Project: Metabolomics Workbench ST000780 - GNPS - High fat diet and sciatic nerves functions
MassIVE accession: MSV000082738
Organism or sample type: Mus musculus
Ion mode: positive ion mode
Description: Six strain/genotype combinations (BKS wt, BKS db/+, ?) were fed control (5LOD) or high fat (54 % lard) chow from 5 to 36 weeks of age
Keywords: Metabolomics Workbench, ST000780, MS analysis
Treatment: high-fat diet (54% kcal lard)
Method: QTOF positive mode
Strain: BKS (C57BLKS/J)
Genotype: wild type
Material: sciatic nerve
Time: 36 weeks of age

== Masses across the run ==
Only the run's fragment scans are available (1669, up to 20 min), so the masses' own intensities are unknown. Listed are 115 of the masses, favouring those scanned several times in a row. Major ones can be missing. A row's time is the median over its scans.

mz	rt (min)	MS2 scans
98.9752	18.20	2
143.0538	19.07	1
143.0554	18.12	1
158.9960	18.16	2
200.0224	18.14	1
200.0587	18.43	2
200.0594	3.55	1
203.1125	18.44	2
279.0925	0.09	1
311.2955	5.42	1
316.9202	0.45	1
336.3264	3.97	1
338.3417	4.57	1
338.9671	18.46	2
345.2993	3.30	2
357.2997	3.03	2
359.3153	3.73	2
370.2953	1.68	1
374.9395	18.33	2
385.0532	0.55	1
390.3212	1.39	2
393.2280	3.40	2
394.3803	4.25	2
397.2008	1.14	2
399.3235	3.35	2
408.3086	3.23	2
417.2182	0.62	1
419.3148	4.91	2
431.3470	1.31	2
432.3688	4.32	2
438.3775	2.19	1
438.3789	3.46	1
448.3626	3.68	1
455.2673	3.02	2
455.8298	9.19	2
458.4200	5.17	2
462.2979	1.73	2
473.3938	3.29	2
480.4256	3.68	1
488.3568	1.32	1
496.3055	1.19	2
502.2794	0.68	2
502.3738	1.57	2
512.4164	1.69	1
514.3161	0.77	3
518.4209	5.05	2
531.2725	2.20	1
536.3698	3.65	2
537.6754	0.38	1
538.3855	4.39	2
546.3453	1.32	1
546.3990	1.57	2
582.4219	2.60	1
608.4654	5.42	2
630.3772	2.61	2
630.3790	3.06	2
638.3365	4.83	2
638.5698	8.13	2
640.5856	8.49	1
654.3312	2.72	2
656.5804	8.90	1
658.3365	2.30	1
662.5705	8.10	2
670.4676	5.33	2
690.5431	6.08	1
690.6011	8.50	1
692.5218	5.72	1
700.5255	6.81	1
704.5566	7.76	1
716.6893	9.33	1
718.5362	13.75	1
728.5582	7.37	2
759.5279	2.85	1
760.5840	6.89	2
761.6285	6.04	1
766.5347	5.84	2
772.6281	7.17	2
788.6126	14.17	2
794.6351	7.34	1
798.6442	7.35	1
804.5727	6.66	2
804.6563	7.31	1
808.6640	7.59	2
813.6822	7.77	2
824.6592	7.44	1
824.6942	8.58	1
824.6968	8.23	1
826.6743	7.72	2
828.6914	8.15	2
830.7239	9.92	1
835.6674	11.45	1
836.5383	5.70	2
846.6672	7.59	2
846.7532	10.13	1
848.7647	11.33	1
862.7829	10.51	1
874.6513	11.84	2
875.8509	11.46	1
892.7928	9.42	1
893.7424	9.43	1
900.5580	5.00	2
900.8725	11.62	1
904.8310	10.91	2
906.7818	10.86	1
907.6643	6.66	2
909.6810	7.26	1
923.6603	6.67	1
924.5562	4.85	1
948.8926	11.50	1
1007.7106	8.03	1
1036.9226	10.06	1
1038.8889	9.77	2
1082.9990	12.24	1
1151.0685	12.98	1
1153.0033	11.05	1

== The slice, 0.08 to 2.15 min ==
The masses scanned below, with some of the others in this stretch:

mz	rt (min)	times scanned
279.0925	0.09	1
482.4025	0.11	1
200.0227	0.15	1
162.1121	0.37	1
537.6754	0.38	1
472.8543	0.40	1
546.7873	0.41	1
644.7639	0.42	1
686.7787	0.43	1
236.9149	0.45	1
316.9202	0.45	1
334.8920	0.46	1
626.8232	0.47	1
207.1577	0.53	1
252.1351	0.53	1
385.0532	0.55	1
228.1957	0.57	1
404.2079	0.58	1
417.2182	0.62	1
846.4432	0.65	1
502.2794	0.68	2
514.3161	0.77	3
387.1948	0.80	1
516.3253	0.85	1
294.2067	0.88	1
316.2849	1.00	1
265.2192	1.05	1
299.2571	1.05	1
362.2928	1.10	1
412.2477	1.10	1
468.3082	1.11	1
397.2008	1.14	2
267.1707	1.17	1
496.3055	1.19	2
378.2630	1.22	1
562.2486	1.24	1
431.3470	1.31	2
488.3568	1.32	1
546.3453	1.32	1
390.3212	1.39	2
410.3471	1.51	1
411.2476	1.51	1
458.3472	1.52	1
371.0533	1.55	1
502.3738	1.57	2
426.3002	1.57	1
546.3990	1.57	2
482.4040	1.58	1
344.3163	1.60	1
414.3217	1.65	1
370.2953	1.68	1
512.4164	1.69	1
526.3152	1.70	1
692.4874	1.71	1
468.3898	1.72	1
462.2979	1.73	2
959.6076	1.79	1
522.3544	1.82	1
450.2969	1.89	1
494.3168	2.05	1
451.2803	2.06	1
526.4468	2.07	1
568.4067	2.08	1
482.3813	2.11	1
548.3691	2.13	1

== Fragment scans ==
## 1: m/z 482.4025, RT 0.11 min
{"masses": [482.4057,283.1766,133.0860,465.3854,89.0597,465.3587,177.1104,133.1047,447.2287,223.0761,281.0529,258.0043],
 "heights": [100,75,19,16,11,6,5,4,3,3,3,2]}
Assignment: Ion C25H56NO7+, likely [M+NH4]+ of C25H52O7; structure open. Confidence 0.92.
Annotated peaks: m/z 283.1766 C12H27O7+ (C13H29N lost); m/z 482.4057 precursor
Candidates for C25H52O7 [M+NH4]+, with the chance of each: CCCCCCCCCCCCCOCCOCCOCCOCCOCCOCCO, p=0.20; CCCCCCCCCCCC(C)OCCOCCOCCOCCOCCOCCO (in silico), p=0.10; other, p=0.70

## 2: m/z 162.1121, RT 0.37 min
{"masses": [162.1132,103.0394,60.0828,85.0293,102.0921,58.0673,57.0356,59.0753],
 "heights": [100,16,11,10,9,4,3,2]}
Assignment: Composition C7H16NO3+; not identified further. Confidence 1.00.
Annotated peaks: m/z 85.0293 C4H5O2+; m/z 102.0921 C5H12NO+ (C2H4O2 lost); m/z 103.0394 C4H7O3+ (C3H9N lost); m/z 162.1132 precursor

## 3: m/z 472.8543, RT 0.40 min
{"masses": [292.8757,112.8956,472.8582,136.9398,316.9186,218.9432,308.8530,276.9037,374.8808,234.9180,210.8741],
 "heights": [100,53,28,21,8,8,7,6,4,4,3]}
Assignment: Reads as inorganic or metal-containing ion. Confidence 0.80.

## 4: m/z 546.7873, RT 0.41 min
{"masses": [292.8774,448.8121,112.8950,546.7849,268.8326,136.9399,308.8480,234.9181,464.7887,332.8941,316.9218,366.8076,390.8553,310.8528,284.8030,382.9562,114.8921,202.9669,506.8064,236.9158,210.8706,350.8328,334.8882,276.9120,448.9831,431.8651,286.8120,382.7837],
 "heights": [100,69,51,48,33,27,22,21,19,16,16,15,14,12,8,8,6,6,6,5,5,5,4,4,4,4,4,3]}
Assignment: Reads as inorganic or metal-containing ion. Confidence 0.80.

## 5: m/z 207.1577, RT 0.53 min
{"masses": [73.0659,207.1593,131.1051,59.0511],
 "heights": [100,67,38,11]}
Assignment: Ion C10H23O4+, likely [M+H]+ of C10H22O4; structure open. Confidence 0.98. Likely class: Organooxygen compounds.
Annotated peaks: m/z 73.0659 C4H9O+ (C6H14O3 lost); m/z 207.1593 precursor
Candidates for C10H22O4 [M+H]+, with the chance of each: COCC(C)OCC(C)OCC(C)O, p=0.44; 2-[2-(2-methoxypropoxy)propoxy]propan-1-ol, COC(C)COC(C)COC(C)CO, p=0.04; other, p=0.52

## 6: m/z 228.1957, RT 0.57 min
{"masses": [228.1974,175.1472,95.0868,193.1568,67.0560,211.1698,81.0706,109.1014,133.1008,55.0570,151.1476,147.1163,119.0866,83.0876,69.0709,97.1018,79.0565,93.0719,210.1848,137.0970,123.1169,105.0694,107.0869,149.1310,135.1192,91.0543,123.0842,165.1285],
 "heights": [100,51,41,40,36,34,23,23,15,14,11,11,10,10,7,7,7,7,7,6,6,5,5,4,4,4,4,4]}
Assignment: Composition C13H26NO2+; not identified further. Confidence 1.00.
Annotated peaks: m/z 69.0709 C5H9+ (C8H17NO2 lost); m/z 81.0706 C6H9+ (C7H17NO2 lost); m/z 91.0543 C7H7+; m/z 97.1018 C7H13+ (C6H13NO2 lost); m/z 105.0694 C8H9+; m/z 109.1014 C8H13+ (C5H13NO2 lost); m/z 119.0866 C9H11+; m/z 123.1169 C9H15+ (C4H11NO2 lost); m/z 133.1008 C10H13+; m/z 147.1163 C11H15+; m/z 151.1476 C11H19+ (C2H7NO2 lost); m/z 165.1285 C11H17O+; m/z 175.1472 C13H19+ (2 H2O + NH3 lost); m/z 210.1848 C13H24NO+ (H2O lost); m/z 211.1698 C13H23O2+ (NH3 lost); m/z 228.1974 precursor

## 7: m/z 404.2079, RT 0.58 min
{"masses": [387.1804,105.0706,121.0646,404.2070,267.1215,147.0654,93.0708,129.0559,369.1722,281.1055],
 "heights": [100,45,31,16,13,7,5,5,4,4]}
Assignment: Ion C22H30NO6+, likely [M+NH4]+ of C22H26O6; structure open. Confidence 0.99.
Annotated peaks: m/z 93.0708 C7H9+; m/z 105.0706 C8H9+; m/z 121.0646 C8H9O+; m/z 147.0654 C6H11O4+; m/z 267.1215 C14H19O5+ (C8H11NO lost); m/z 387.1804 C22H27O6+ (NH3 lost); m/z 404.2070 precursor
Candidates for C22H26O6 [M+NH4]+, with the chance of each: Cc1ccc(C2OC3COC(c4ccc(C)cc4)OC3C(C(O)CO)O2)cc1, p=0.47; Cc1cccc(C2OC3COC(c4cccc(C)c4)OC3C(C(O)CO)O2)c1, p=0.06; Cc1ccccc1C1OC2COC(c3ccccc3C)OC2C(C(O)CO)O1, p=0.05; Cc1ccc(C2OCC(C3OC(c4ccc(C)cc4)OC3C(O)CO)O2)cc1, p=0.04; other, p=0.38

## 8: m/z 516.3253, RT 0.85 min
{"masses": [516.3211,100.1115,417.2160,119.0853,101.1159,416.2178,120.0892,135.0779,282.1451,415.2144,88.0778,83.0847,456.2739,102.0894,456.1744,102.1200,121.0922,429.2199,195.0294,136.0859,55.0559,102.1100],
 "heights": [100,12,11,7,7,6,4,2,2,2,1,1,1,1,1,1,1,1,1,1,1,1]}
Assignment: Fragments with one fitting formula: 119.0853 C9H11+, 100.1115 C6H14N+, 83.0847 C6H11+. No formula scored well. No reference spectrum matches.

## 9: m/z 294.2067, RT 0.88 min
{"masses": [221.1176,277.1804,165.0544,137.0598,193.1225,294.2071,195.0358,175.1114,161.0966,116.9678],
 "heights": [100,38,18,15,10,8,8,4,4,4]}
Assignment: Composition C17H28NO3+; not identified further. Confidence 1.00.
Annotated peaks: m/z 137.0598 C8H9O2+ (C9H19NO lost); m/z 165.0544 C9H9O3+ (C8H19N lost); m/z 193.1225 C12H17O2+ (C5H11NO lost); m/z 221.1176 C13H17O3+ (C4H11N lost); m/z 277.1804 C17H25O3+ (NH3 lost); m/z 294.2071 precursor

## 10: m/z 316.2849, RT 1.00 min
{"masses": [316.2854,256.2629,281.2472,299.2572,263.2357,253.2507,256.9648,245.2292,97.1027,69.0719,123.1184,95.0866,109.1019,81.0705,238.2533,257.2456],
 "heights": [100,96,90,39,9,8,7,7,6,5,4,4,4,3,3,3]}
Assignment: Composition C18H38NO3+; not identified further. Confidence 1.00.
Annotated peaks: m/z 95.0866 C7H11+; m/z 253.2507 C17H33O+ (CH5NO2 lost); m/z 256.2629 C16H34NO+ (C2H4O2 lost); m/z 263.2357 C18H31O+ (2 H2O + NH3 lost); m/z 281.2472 C18H33O2+ (H2O + NH3 lost); m/z 299.2572 C18H35O3+ (NH3 lost); m/z 316.2854 precursor

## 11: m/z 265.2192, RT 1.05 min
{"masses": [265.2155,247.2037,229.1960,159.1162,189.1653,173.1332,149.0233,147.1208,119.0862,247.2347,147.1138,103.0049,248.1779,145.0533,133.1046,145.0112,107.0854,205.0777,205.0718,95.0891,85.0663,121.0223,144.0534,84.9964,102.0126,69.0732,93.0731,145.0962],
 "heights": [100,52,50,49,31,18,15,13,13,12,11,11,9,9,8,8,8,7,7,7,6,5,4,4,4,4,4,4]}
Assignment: No formula scored well. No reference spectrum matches.

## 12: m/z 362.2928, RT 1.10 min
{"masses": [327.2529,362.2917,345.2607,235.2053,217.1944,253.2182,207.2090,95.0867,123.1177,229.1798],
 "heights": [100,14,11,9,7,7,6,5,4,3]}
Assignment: Tentatively the lipid MG 16:1;O (C19H36O5, [M+NH4]+). Confidence 0.79.
Annotated peaks: m/z 217.1944 C16H25+; m/z 235.2053 C16H27O+; m/z 327.2529 C19H35O4+ (H2O + NH3 lost); m/z 362.2917 precursor

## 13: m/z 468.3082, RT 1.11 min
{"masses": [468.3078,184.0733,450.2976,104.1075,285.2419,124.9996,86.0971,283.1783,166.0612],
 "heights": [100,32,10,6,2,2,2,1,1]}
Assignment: LPC 14:0, C22H46NO7P, [M+H]+; lysophosphatidylcholine by its class-specific fragments. Branching and the place of the chain on the backbone are not determined.
Annotated peaks: m/z 86.0971 C5H12N+; m/z 104.1075 C5H14NO+; m/z 124.9996 C2H6O4P+; m/z 184.0733 C5H15NO4P+; m/z 285.2419 C17H33O3+ (C5H14NO4P lost); m/z 450.2976 C22H45NO6P+ (H2O lost); m/z 468.3078 precursor

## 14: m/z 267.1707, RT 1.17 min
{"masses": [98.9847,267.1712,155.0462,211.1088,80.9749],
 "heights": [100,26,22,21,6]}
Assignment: Best structure, with high confidence: Tributyl phosphate, CCCCOP(=O)(OCCCC)OCCCC (C12H27O4P, [M+H]+). Confidence 0.92. Likely class: Organic phosphoric acids and derivatives.
Annotated peaks: m/z 98.9847 H4O4P+ (C12H24 lost); m/z 155.0462 C4H12O4P+ (C8H16 lost); m/z 211.1088 C8H20O4P+ (C4H8 lost); m/z 267.1712 precursor
Candidates for C12H27O4P [M+H]+, with the chance of each: Tributyl phosphate, CCCCOP(=O)(OCCCC)OCCCC, p=0.92; other, p=0.08

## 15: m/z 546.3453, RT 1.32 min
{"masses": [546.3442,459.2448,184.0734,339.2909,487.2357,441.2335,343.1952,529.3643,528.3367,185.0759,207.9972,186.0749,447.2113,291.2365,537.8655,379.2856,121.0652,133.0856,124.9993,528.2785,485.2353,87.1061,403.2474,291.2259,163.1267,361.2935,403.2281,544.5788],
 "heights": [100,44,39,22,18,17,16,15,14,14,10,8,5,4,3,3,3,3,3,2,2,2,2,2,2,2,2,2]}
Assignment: Mass differences fit H2O to 528.3367. Fragments with one fitting formula: 121.0652 C8H9O+. No formula scored well. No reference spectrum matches.

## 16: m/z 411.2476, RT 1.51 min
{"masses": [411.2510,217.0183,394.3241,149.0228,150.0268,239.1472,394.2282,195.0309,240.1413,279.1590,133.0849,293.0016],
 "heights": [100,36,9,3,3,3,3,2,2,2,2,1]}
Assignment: Ion formula probably C21H40KO5+. Another ion of the same compound would help confirm this.

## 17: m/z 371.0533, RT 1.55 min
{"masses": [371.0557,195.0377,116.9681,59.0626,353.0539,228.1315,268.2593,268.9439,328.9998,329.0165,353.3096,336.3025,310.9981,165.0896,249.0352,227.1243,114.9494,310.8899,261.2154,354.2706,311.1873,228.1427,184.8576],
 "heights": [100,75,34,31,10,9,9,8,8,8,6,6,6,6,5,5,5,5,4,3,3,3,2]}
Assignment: Reads as metal adduct ion. A better scan would help confirm this. Confidence 0.75.

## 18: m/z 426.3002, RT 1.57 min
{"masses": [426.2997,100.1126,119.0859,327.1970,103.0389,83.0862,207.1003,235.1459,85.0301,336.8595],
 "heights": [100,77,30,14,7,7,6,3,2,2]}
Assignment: Ion formula probably C27H40NO3+. Confidence 0.85.
Annotated peaks: m/z 83.0862 C6H11+; m/z 100.1126 C6H14N+; m/z 103.0389 C4H7O3+; m/z 119.0859 C9H11+; m/z 207.1003 C12H15O3+; m/z 327.1970 C21H27O3+ (C6H13N lost); m/z 426.2997 precursor

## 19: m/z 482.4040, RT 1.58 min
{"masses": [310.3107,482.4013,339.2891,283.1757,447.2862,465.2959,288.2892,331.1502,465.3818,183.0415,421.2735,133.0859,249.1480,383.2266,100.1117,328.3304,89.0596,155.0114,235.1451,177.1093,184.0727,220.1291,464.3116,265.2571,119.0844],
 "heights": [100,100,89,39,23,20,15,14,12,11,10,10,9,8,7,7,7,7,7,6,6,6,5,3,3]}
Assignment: Ion formula probably C25H56NO7+. The call may need more than this one scan.

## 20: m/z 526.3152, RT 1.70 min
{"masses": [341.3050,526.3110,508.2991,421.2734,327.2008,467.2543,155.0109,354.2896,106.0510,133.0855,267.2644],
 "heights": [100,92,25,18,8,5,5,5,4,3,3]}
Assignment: Composition C24H49NO9P+; not identified further. Confidence 1.00. Likely class: Glycerophospholipids.
Annotated peaks: m/z 155.0109 C3H8O5P+; m/z 341.3050 C21H41O3+ (C3H8NO6P lost); m/z 421.2734 C21H42O6P+ (C3H7NO3 lost); m/z 526.3110 precursor

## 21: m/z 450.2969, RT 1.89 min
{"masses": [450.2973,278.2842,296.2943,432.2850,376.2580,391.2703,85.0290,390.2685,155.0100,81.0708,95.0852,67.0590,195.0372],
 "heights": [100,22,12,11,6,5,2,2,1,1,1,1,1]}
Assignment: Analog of LPE O-16:1; mass difference +12.0000, +C. (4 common, 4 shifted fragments) Likely C22H44NO6P, observed as [M+H]+. The link is tentative.
Annotated peaks: m/z 81.0708 C6H9+; m/z 95.0852 C7H11+; m/z 155.0100 C3H8O5P+; m/z 278.2842 C19H36N+ (C3H9O6P lost); m/z 296.2943 C19H38NO+ (C3H7O5P lost); m/z 432.2850 C22H43NO5P+ (H2O lost); m/z 450.2973 precursor

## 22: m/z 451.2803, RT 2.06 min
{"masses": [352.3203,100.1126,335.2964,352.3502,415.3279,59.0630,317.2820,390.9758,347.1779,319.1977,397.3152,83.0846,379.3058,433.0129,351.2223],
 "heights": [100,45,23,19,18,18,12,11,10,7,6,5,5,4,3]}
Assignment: Fragments with one fitting formula: 100.1126 C6H14N+, 83.0846 C6H11+. No formula scored well. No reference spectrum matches.

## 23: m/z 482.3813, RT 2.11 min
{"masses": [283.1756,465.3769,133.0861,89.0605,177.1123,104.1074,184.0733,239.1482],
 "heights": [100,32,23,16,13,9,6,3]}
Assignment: Fragments with one fitting formula: 104.1074 C5H14NO+, 89.0605 C4H9O2+. No formula scored well. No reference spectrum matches.

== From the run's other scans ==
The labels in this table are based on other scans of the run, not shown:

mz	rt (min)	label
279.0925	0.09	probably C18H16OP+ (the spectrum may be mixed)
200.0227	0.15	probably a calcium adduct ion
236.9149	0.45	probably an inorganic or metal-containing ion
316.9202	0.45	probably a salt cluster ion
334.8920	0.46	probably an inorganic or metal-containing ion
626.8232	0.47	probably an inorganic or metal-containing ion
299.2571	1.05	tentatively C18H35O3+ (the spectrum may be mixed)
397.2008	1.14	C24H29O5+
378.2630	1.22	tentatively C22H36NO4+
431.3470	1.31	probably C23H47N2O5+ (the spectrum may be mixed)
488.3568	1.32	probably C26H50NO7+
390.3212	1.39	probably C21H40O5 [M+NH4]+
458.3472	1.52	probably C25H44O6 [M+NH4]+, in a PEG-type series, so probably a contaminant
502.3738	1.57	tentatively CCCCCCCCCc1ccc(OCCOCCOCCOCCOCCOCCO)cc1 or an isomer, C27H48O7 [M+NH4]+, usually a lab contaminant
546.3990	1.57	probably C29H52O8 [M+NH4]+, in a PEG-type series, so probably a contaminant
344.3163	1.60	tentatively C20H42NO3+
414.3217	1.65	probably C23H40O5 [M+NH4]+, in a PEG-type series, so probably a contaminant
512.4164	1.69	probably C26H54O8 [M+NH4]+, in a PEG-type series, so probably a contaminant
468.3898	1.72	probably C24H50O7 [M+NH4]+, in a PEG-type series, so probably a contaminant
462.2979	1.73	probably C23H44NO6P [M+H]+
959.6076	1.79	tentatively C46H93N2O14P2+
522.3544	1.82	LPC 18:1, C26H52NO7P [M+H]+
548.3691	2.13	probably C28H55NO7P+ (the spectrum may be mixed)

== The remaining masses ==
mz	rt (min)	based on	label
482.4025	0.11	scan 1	probably C25H52O7 [M+NH4]+
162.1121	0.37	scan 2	C7H16NO3+
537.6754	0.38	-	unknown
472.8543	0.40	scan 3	probably an inorganic or metal-containing ion
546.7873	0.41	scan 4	probably an inorganic or metal-containing ion
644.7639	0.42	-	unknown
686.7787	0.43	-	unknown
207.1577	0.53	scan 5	probably C10H22O4 [M+H]+
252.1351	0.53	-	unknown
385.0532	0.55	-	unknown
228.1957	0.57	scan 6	C13H26NO2+
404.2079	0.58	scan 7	probably C22H26O6 [M+NH4]+
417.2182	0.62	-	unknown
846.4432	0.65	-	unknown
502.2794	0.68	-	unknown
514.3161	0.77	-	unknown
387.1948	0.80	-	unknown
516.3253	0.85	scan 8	unknown
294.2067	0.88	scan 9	C17H28NO3+
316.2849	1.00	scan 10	C18H38NO3+
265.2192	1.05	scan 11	unknown
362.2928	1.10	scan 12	tentatively MG 16:1;O, C19H36O5 [M+NH4]+
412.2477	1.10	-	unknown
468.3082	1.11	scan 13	LPC 14:0, C22H46NO7P [M+H]+
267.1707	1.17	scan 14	Tributyl phosphate, C12H27O4P [M+H]+, usually a lab contaminant
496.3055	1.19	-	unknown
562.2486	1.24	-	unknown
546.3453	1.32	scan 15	unknown
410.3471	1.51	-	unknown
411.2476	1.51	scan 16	tentatively C21H40KO5+
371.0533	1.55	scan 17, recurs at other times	probably a metal adduct ion (perhaps background, or a peak's tail)
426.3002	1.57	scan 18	tentatively C27H40NO3+
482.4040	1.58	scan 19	tentatively C25H56NO7+
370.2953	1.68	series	likely an ethoxylated polymer, in a series with steps of C2H4O
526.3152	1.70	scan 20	C24H49NO9P+
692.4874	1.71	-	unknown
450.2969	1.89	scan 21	probably C22H44NO6P [M+H]+
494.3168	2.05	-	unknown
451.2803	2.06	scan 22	unknown
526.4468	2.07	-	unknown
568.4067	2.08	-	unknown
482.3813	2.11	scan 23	unknown